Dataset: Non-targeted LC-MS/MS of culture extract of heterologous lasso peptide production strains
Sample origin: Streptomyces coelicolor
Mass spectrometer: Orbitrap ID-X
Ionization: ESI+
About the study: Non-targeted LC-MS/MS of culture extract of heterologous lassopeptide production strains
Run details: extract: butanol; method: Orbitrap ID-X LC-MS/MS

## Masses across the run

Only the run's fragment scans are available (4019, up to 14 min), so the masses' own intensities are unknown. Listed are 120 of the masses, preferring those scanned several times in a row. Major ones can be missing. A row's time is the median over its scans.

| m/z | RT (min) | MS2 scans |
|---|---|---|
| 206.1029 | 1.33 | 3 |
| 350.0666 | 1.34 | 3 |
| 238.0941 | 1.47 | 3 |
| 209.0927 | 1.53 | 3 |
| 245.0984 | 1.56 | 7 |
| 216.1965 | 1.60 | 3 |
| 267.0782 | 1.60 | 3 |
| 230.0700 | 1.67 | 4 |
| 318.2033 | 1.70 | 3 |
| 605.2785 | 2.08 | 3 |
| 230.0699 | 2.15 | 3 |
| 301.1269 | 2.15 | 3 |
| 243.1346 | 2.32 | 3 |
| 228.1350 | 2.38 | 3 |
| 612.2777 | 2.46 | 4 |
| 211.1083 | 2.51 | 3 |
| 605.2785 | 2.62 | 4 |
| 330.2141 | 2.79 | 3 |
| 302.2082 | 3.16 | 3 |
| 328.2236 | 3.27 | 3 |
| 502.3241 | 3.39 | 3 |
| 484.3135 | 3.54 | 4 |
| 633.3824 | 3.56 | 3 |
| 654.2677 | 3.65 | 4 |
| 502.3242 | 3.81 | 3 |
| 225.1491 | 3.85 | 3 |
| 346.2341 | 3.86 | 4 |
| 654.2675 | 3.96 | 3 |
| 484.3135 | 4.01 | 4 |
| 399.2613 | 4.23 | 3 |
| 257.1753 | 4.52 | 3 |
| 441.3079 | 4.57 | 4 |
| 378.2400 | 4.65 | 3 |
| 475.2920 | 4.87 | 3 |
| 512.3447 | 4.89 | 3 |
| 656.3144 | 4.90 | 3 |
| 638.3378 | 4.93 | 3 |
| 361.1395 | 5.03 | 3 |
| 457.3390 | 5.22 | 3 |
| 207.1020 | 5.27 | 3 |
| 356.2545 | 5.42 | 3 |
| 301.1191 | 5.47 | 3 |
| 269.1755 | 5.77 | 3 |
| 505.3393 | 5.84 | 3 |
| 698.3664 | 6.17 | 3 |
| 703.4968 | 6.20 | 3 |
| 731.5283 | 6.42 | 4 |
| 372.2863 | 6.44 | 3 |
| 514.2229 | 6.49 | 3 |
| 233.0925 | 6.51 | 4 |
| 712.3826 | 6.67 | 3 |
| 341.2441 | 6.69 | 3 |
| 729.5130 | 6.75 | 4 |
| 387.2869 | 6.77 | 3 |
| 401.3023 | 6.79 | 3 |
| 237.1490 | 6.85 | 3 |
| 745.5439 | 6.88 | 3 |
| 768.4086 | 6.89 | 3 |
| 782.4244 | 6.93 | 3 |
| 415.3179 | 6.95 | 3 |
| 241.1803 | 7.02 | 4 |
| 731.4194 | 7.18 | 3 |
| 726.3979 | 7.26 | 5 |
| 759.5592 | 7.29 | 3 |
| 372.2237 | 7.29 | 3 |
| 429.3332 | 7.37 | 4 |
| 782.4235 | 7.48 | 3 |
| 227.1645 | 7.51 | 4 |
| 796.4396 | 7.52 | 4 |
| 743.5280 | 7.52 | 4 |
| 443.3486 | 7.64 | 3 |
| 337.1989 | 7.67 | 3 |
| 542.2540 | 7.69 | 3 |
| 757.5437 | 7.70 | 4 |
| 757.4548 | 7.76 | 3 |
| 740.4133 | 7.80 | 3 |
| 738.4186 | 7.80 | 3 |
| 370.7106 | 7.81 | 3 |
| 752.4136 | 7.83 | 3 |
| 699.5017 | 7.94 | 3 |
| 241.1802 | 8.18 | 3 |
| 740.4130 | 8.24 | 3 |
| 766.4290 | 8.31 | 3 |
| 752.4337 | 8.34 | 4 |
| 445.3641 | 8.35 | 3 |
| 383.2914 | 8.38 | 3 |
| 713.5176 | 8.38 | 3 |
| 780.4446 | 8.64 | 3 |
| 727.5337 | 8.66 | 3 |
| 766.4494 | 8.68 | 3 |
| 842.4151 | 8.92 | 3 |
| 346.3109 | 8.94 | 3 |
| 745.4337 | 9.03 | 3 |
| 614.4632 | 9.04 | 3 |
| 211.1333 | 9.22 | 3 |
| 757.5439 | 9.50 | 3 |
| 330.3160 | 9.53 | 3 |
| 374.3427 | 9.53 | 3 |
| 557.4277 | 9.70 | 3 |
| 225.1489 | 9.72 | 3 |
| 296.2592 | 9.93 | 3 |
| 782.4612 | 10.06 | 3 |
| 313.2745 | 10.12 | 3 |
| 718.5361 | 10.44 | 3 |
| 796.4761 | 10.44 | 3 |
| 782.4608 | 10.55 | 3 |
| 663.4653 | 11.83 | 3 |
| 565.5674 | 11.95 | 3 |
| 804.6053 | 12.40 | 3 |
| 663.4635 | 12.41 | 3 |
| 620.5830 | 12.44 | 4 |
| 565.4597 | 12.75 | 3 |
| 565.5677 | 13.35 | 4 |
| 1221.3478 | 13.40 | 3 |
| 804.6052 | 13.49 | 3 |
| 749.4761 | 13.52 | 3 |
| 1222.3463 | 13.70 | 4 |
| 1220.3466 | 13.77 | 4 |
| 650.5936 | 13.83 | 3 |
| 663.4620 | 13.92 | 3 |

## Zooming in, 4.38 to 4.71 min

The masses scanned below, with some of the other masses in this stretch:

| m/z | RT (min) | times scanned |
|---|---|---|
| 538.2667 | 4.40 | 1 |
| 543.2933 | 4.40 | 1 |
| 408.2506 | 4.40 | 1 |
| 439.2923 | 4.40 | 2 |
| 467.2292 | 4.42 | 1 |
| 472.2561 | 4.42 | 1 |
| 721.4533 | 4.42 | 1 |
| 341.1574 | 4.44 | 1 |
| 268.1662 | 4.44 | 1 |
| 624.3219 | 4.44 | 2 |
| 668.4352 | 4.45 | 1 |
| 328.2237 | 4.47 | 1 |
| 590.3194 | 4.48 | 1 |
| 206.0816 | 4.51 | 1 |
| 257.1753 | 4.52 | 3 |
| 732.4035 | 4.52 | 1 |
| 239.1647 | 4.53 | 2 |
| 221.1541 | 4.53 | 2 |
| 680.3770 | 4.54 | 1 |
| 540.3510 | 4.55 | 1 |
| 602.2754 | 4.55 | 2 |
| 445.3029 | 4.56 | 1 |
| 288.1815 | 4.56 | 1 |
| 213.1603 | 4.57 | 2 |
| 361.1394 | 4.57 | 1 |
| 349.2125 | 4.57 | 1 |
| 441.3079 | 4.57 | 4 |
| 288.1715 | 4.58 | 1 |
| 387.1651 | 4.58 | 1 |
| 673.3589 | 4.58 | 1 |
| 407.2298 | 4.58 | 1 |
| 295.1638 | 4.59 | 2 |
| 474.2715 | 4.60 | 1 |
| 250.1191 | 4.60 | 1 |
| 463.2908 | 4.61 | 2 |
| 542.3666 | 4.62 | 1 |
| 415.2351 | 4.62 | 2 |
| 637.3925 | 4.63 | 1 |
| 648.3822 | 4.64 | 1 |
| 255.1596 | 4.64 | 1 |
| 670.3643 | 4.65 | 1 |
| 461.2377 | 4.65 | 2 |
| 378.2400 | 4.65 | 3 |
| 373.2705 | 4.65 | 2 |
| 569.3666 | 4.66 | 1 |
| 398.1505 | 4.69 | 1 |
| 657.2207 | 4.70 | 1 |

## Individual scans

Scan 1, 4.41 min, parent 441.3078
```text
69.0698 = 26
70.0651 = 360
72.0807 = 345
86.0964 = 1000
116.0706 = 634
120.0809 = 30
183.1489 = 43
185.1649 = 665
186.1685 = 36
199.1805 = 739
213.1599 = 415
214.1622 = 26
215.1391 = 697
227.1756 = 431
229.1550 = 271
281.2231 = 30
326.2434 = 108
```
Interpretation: Ion C22H41N4O5+, likely [M+H]+ of C22H40N4O5; structure open. (p = 0.99).
Assigned peaks:
70.0651: C4H8N+
72.0807: C4H10N+
86.0964: C5H12N+
116.0706: C5H10NO2+
183.1489: C10H19N2O+
185.1649: C10H21N2O+
199.1805: C11H23N2O+
213.1599: C11H21N2O2+
215.1391: C10H19N2O3+
227.1756: C12H23N2O2+
229.1550: C11H21N2O3+
326.2434: C17H32N3O3+

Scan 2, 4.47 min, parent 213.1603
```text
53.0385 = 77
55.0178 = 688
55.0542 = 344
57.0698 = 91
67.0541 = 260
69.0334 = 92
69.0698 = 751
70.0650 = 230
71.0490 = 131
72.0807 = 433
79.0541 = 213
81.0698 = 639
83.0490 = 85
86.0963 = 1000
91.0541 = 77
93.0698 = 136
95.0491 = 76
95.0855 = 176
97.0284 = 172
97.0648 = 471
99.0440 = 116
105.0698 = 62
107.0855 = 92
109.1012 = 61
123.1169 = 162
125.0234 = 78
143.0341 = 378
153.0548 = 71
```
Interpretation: Ion C11H21N2O2+, likely [M+H]+ of C11H20N2O2; structure open. (p = 0.99).
Assigned peaks:
53.0385: C4H5+
55.0178: C3H3O+
55.0542: C4H7+
57.0698: C4H9+
67.0541: C5H7+
69.0334: C4H5O+
69.0698: C5H9+
70.0650: C4H8N+
71.0490: C4H7O+
72.0807: C4H10N+
79.0541: C6H7+
81.0698: C6H9+
83.0490: C5H7O+
86.0963: C5H12N+
91.0541: C7H7+
93.0698: C7H9+
95.0491: C6H7O+
95.0855: C7H11+
97.0284: C5H5O2+
97.0648: C6H9O+
99.0440: C5H7O2+
105.0698: C8H9+
107.0855: C8H11+
109.1012: C8H13+
123.1169: C9H15+ (loss of C2H6N2O2)

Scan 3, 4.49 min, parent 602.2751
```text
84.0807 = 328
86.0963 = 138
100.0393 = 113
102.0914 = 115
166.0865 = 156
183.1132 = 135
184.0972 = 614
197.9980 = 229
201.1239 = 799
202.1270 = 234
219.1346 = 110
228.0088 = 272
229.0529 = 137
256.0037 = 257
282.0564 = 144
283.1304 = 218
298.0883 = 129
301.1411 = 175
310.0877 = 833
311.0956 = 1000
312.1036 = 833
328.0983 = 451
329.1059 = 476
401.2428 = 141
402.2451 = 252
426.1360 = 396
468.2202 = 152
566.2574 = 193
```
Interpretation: By mass alone: 102.0914 C5H12NO+, 100.0393 C4H6NO2+, 86.0963 C5H12N+, 84.0807 C5H10N+.

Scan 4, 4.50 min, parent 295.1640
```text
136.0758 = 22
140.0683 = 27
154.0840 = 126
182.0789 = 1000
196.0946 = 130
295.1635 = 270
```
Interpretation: Ion C13H24N2NaO4+, likely [M+Na]+ of C13H24N2O4; structure open. (p = 0.97).
Assigned peaks:
154.0840: C6H13NNaO2+
182.0789: C7H13NNaO3+
196.0946: C8H15NNaO3+ (loss of C5H9NO)
295.1635: C13H24N2NaO4+ precursor

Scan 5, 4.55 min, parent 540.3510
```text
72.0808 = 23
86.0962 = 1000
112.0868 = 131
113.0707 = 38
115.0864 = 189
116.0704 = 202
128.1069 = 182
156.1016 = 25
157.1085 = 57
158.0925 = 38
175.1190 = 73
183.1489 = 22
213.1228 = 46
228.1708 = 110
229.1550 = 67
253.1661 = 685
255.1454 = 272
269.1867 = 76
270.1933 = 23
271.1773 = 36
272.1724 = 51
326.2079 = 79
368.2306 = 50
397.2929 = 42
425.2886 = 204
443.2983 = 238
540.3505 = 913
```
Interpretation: Ion C25H46N7O6+, likely [M+H]+ of C25H45N7O6; structure open. (p = 0.73).
Ranked candidates for C25H45N7O6 [M+H]+:
CCOC(=O)C1(NC(=O)C(C)NC(=O)C(CCCN=C(N)N)NC(=O)C(N)CC(C)C)CCCC1C(C)=O 0.14
CCOC(=O)C1(N(C(C)=O)C(=O)C(C)NC(=O)C(CCCN=C(N)N)NC(=O)C(N)CC(C)C)CCCC1 0.06
other 0.80
Assigned peaks:
86.0962: C5H12N+
112.0868: C5H10N3+
115.0864: C5H11N2O+
116.0704: C5H10NO2+
128.1069: C7H14NO+
157.1085: C6H13N4O+
175.1190: C6H15N4O2+
213.1228: C10H17N2O3+
228.1708: C11H22N3O2+
229.1550: C11H21N2O3+
253.1661: C12H21N4O2+
255.1454: C11H19N4O3+
269.1867: C14H25N2O3+
272.1724: C11H22N5O3+
326.2079: C16H28N3O4+
397.2929: C19H37N6O3+
443.2983: C20H39N6O5+ (loss of C5H7NO)
540.3505: C25H46N7O6+ precursor

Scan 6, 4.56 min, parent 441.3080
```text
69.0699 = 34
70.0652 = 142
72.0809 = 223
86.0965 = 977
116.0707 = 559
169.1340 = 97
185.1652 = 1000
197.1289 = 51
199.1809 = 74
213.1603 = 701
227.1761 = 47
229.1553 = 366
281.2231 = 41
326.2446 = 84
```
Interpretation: Ion C22H41N4O5+, likely [M+H]+ of C22H40N4O5; structure open. (p = 0.98).
Assigned peaks:
70.0652: C4H8N+
72.0809: C4H10N+
86.0965: C5H12N+
116.0707: C5H10NO2+
169.1340: C9H17N2O+
185.1652: C10H21N2O+
197.1289: C10H17N2O2+
199.1809: C11H23N2O+
213.1603: C11H21N2O2+
227.1761: C12H23N2O2+
229.1553: C11H21N2O3+
281.2231: C16H29N2O2+
326.2446: C17H32N3O3+

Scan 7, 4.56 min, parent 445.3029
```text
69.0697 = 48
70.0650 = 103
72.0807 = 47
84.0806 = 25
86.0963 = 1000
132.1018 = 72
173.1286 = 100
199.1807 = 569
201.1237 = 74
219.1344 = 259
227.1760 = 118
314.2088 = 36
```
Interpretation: Ion C21H41N4O6+, likely [M+H]+ of C21H40N4O6; structure open. (p = 0.99).
Assigned peaks:
69.0697: C5H9+
70.0650: C4H8N+
72.0807: C4H10N+
86.0963: C5H12N+
132.1018: C6H14NO2+
173.1286: C8H17N2O2+
199.1807: C11H23N2O+
201.1237: C9H17N2O3+
219.1344: C9H19N2O4+
227.1760: C12H23N2O2+

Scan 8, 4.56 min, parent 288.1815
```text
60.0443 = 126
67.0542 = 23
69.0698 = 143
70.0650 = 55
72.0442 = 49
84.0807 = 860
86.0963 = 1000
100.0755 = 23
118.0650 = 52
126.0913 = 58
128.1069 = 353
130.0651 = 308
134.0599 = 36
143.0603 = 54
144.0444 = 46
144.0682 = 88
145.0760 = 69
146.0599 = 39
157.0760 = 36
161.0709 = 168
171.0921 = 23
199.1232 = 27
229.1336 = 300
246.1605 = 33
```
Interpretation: By mass alone: 145.0760 C9H9N2+, 143.0603 C9H7N2+, 128.1069 C7H14NO+, 126.0913 C7H12NO+, 86.0963 C5H12N+, 84.0807 C5H10N+, 70.0650 C4H8N+, 69.0698 C5H9+, 60.0443 C2H6NO+. Tentative formulas, best first: C14H26NO5+ 0.47.

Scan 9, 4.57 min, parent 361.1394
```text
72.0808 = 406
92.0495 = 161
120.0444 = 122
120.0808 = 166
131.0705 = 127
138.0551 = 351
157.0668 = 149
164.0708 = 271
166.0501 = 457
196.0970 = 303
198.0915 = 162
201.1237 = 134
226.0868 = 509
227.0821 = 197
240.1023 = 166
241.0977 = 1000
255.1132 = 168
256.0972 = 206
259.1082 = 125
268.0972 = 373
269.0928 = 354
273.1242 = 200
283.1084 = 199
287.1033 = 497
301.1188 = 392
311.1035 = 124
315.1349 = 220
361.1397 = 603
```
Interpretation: Ion C18H21N2O6+, likely [M+H]+ of C18H20N2O6; structure open. (p = 0.74).
Assigned peaks:
72.0808: C4H10N+
92.0495: C6H6N+
120.0444: C7H6NO+
120.0808: C8H10N+
131.0705: C6H11O3+
138.0551: C7H8NO2+
164.0708: C9H10NO2+
166.0501: C8H8NO3+
196.0970: C10H14NO3+
198.0915: C13H12NO+
226.0868: C14H12NO2+
227.0821: C13H11N2O2+
240.1023: C15H14NO2+
241.0977: C14H13N2O2+
255.1132: C15H15N2O2+
256.0972: C15H14NO3+
259.1082: C14H15N2O3+
268.0972: C16H14NO3+ (loss of C2H7NO3)
269.0928: C15H13N2O3+ (loss of C3H8O3)
273.1242: C15H17N2O3+ (loss of C3H4O3)
283.1084: C16H15N2O3+ (loss of C2H6O3)
287.1033: C15H15N2O4+ (loss of C3H6O2)
301.1188: C16H17N2O4+ (loss of C2H4O2)
311.1035: C17H15N2O4+
315.1349: C17H19N2O4+ (loss of CH2O2)
361.1397: C18H21N2O6+ precursor

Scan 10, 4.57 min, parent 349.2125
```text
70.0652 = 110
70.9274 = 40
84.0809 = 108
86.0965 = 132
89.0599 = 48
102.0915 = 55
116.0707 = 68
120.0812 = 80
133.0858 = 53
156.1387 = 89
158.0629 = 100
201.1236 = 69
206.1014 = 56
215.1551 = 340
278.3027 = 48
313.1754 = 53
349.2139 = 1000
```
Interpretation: Tentative formulas, best first: C19H29N2O4+ 0.76. The first would be C19H28N2O4 as [M+H]+. Assuming C19H29N2O4+: fragment formulas: 215.1551 C14H19N2+, 201.1236 C9H17N2O3+, 156.1387 C9H18NO+, 120.0812 C8H10N+, 116.0707 C5H10NO2+, 102.0915 C5H12NO+, 86.0965 C5H12N+, 84.0809 C5H10N+, 70.0652 C4H8N+.

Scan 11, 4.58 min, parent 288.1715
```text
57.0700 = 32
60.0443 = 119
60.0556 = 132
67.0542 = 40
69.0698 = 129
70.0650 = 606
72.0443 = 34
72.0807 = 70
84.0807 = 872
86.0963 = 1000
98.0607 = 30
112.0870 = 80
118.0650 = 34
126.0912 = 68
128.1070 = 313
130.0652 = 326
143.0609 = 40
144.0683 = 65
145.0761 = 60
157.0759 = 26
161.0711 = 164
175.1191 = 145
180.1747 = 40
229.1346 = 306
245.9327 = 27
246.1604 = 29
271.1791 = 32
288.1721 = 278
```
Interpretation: Ion C16H22N3O2+, likely [M+H]+ of C16H21N3O2; structure open. (p = 0.82).
Assigned peaks:
60.0443: C2H6NO+
67.0542: C5H7+
69.0698: C5H9+
70.0650: C4H8N+
72.0807: C4H10N+
84.0807: C5H10N+
86.0963: C5H12N+
112.0870: C5H10N3+
126.0912: C7H12NO+
128.1070: C7H14NO+
130.0652: C9H8N+
145.0761: C9H9N2+
161.0711: C9H9N2O+
229.1346: C14H17N2O+ (loss of C2H5NO)
288.1721: C16H22N3O2+ precursor

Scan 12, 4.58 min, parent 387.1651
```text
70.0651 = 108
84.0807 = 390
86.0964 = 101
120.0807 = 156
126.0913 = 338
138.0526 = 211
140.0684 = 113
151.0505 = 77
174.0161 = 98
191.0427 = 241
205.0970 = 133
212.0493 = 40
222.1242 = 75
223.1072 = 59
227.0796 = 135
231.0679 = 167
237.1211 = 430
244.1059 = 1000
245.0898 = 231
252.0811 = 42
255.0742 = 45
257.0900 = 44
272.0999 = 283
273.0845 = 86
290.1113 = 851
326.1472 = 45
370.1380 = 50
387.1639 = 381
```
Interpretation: By mass alone: 126.0913 C7H12NO+, 120.0807 C8H10N+, 86.0964 C5H12N+, 84.0807 C5H10N+, 70.0651 C4H8N+. Tentative formulas, best first: C17H24N4NaO5+ 0.09.

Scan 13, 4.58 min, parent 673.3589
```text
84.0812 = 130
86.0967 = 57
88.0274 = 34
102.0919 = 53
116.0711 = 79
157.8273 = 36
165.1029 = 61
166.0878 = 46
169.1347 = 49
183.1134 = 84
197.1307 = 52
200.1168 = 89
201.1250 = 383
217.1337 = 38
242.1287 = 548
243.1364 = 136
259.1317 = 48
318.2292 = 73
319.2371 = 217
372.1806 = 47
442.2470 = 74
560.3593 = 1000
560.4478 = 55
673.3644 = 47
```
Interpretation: By mass alone: 165.1029 C9H13N2O+, 116.0711 C5H10NO2+, 102.0919 C5H12NO+, 86.0967 C5H12N+, 84.0812 C5H10N+.

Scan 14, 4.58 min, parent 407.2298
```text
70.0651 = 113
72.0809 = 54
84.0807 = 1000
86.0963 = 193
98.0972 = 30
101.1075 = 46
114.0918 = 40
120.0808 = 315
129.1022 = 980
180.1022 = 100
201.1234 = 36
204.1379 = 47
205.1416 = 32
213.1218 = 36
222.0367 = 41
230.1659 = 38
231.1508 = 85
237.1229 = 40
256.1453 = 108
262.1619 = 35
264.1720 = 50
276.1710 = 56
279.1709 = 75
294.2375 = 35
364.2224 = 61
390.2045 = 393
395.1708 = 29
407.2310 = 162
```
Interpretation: Ion C20H31N4O5+, likely [M+H]+ of C20H30N4O5; structure open. (p = 0.97).
Ranked candidates for C20H30N4O5 [M+H]+:
NCCCCC(N)C(=O)NC(Cc1ccccc1)C(=O)N1CC(O)CC1C(=O)O (in silico) 0.11
other 0.89
Assigned peaks:
70.0651: C4H8N+
72.0809: C4H10N+
84.0807: C5H10N+
86.0963: C5H12N+
101.1075: C5H13N2+
114.0918: C6H12NO+
120.0808: C8H10N+
129.1022: C6H13N2O+
180.1022: C10H14NO2+
204.1379: C13H18NO+
237.1229: C12H17N2O3+
256.1453: C15H18N3O+
276.1710: C15H22N3O2+
279.1709: C15H23N2O3+
364.2224: C19H30N3O4+ (loss of HNCO)
407.2310: C20H31N4O5+ precursor

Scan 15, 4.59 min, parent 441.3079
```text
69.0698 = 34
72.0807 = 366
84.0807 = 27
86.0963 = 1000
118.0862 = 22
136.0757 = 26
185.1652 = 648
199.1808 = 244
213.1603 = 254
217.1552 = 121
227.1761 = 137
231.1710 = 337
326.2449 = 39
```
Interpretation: Ion C22H41N4O5+, likely [M+H]+ of C22H40N4O5; structure open. (p = 0.95).
Assigned peaks:
72.0807: C4H10N+
86.0963: C5H12N+
185.1652: C10H21N2O+
199.1808: C11H23N2O+
213.1603: C11H21N2O2+
217.1552: C10H21N2O3+
227.1761: C12H23N2O2+
231.1710: C11H23N2O3+

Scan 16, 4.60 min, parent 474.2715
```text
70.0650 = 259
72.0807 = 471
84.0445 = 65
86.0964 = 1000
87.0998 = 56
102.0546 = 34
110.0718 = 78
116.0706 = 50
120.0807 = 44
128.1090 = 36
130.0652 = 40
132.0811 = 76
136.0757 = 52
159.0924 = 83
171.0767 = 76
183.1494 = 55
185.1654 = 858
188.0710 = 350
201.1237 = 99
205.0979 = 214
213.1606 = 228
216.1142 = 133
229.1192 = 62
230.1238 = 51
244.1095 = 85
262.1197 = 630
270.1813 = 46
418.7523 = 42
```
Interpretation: Ion C24H36N5O5+, likely [M+H]+ of C24H35N5O5; structure open. (p = 0.98).
Ranked candidates for C24H35N5O5 [M+H]+:
CC(C)CC(N)C(=O)NC(C(=O)NCC(=O)NC(Cc1c[nH]c2ccccc12)C(=O)O)C(C)C (in silico) 0.08
CCC(C)C(N)C(=O)NC(C(=O)NCC(=O)NC(Cc1c[nH]c2ccccc12)C(=O)O)C(C)C (in silico) 0.05
other 0.87
Assigned peaks:
70.0650: C4H8N+
72.0807: C4H10N+
84.0445: C4H6NO+
86.0964: C5H12N+
110.0718: C5H8N3+
116.0706: C5H10NO2+
120.0807: C8H10N+
132.0811: C9H10N+
136.0757: C8H10NO+
159.0924: C10H11N2+
171.0767: C7H11N2O3+
183.1494: C10H19N2O+
185.1654: C10H21N2O+
188.0710: C11H10NO2+
201.1237: C9H17N2O3+
205.0979: C11H13N2O2+
213.1606: C11H21N2O2+
216.1142: C12H14N3O+
229.1192: C10H17N2O4+
262.1197: C13H16N3O3+
270.1813: C13H24N3O3+

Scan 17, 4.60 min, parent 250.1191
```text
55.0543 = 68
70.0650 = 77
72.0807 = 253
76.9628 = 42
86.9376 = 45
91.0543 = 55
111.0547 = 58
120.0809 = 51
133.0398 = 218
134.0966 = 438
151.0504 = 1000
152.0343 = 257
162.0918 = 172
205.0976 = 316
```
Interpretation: Precursor ion composition C12H16N3O3+; no structure assigned.
Assigned peaks:
55.0543: C4H7+
70.0650: C4H8N+
72.0807: C4H10N+
91.0543: C7H7+
111.0547: C5H7N2O+
120.0809: C8H10N+
133.0398: C7H5N2O+
134.0966: C9H12N+
151.0504: C7H7N2O2+ (loss of C5H9NO)
152.0343: C7H6NO3+ (loss of C5H10N2)
162.0918: C10H12NO+ (loss of C2H4N2O2)
205.0976: C11H13N2O2+ (loss of CH3NO)

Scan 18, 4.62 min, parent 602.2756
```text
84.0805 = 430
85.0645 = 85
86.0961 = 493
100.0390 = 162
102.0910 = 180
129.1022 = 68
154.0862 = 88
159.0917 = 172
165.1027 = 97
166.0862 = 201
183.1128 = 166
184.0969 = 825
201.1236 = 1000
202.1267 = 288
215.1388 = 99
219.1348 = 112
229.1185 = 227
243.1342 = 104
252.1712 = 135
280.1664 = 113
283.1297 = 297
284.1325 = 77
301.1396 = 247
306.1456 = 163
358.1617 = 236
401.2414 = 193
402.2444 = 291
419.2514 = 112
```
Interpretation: By mass alone: 165.1027 C9H13N2O+, 159.0917 C10H11N2+, 154.0862 C8H12NO2+, 129.1022 C6H13N2O+, 100.0390 C4H6NO2+, 86.0961 C5H12N+, 84.0805 C5H10N+.

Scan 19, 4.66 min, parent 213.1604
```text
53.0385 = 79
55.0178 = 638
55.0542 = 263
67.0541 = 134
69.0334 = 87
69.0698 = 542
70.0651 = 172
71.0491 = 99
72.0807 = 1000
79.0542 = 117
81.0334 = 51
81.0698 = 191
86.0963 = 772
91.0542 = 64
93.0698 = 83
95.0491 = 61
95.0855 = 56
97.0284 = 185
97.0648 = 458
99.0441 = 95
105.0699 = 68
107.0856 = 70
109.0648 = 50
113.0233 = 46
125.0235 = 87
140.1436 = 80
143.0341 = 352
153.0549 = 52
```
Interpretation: Ion C11H21N2O2+, likely [M+H]+ of C11H20N2O2; structure open. (p = 0.99). Likely class: Carboxylic acids and derivatives.
Assigned peaks:
53.0385: C4H5+
55.0178: C3H3O+
55.0542: C4H7+
67.0541: C5H7+
69.0334: C4H5O+
69.0698: C5H9+
70.0651: C4H8N+
71.0491: C4H7O+
72.0807: C4H10N+
79.0542: C6H7+
81.0334: C5H5O+
81.0698: C6H9+
86.0963: C5H12N+
91.0542: C7H7+
93.0698: C7H9+
95.0491: C6H7O+
95.0855: C7H11+
97.0284: C5H5O2+
97.0648: C6H9O+
99.0441: C5H7O2+
105.0699: C8H9+
107.0856: C8H11+
109.0648: C7H9O+
140.1436: C9H18N+ (loss of C2H3NO2)

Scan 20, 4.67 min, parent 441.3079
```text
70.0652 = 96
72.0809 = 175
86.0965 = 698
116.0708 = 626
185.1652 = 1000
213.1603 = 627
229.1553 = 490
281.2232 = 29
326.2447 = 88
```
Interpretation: Ion C22H41N4O5+, likely [M+H]+ of C22H40N4O5; structure open. (p = 0.98).
Assigned peaks:
70.0652: C4H8N+
72.0809: C4H10N+
86.0965: C5H12N+
116.0708: C5H10NO2+
185.1652: C10H21N2O+
213.1603: C11H21N2O2+
229.1553: C11H21N2O3+
326.2447: C17H32N3O3+

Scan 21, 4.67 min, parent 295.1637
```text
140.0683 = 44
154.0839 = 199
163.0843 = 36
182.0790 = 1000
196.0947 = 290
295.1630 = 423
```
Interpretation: Ion C13H24N2NaO4+, likely [M+Na]+ of C13H24N2O4; structure open. (p = 0.96).
Assigned peaks:
140.0683: C5H11NNaO2+
154.0839: C6H13NNaO2+
182.0790: C7H13NNaO3+
196.0947: C8H15NNaO3+ (loss of C5H9NO)
295.1630: C13H24N2NaO4+ precursor

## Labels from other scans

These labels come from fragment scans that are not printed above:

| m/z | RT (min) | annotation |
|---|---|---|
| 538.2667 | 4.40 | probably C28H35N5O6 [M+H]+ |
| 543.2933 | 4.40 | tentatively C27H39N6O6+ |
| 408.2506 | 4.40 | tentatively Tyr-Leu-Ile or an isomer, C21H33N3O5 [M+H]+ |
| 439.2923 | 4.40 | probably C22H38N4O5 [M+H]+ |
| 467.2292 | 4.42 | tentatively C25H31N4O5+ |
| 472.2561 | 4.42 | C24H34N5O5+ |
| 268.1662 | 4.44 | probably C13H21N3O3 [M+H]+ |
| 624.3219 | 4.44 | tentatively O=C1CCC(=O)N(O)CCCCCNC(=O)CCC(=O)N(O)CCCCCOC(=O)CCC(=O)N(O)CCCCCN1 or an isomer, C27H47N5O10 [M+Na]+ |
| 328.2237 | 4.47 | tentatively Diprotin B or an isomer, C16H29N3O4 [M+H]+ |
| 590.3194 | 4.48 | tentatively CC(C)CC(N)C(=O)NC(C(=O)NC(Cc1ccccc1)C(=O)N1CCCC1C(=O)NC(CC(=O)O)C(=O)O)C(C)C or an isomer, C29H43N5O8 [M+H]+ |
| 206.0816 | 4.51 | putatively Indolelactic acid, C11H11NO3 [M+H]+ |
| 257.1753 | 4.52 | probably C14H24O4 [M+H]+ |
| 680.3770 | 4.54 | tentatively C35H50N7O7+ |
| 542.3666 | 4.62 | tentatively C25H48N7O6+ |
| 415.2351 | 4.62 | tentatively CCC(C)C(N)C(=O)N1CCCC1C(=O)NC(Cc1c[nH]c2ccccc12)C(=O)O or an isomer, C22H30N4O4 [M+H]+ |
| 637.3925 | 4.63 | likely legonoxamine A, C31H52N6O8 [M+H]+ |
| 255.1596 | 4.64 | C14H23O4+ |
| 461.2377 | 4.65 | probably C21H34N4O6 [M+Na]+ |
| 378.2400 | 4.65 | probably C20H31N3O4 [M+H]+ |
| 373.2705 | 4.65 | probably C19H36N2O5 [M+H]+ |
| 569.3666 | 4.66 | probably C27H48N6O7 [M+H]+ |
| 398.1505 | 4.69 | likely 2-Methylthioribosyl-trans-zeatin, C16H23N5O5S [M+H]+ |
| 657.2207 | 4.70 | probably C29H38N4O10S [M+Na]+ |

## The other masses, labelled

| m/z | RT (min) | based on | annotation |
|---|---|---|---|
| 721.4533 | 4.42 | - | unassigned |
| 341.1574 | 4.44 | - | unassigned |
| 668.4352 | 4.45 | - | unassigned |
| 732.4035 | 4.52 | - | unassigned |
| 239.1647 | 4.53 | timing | probably [M+H-H2O]+ of the molecule that gives 257.1753 (C14H24O4) |
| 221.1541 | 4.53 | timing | probably [M+H-2H2O]+ of the molecule that gives 257.1753 (C14H24O4) |
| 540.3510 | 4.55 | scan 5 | probably C25H45N7O6 [M+H]+ |
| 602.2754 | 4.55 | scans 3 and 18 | unassigned |
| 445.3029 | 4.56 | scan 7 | probably C21H40N4O6 [M+H]+ |
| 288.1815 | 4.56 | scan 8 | unassigned |
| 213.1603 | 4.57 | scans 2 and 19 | probably C11H20N2O2 [M+H]+ |
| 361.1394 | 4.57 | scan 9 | probably C18H20N2O6 [M+H]+ |
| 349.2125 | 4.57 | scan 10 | unassigned |
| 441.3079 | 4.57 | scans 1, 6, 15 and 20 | probably C22H40N4O5 [M+H]+ |
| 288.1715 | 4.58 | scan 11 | probably C16H21N3O2 [M+H]+ |
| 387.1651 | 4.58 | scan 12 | unassigned |
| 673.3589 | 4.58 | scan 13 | unassigned |
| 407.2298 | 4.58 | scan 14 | probably C20H30N4O5 [M+H]+ |
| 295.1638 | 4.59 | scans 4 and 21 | probably C13H24N2O4 [M+Na]+ |
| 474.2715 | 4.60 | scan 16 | probably C24H35N5O5 [M+H]+ |
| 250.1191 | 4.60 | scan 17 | C12H16N3O3+ |
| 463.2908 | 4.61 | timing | probably [M+Na]+ of the molecule that gives 441.3079 (C22H40N4O5) |
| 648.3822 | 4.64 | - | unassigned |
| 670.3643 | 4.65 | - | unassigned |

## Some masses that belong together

- At 4.52 min, 3 masses probably come from one molecule, C14H24O4: 257.1753 [M+H]+, 239.1647 [M+H-H2O]+ and 221.1541 [M+H-2H2O]+.
- At 4.57 min, 2 masses probably come from one molecule, C22H40N4O5: 441.3079 [M+H]+ and 463.2908 [M+Na]+.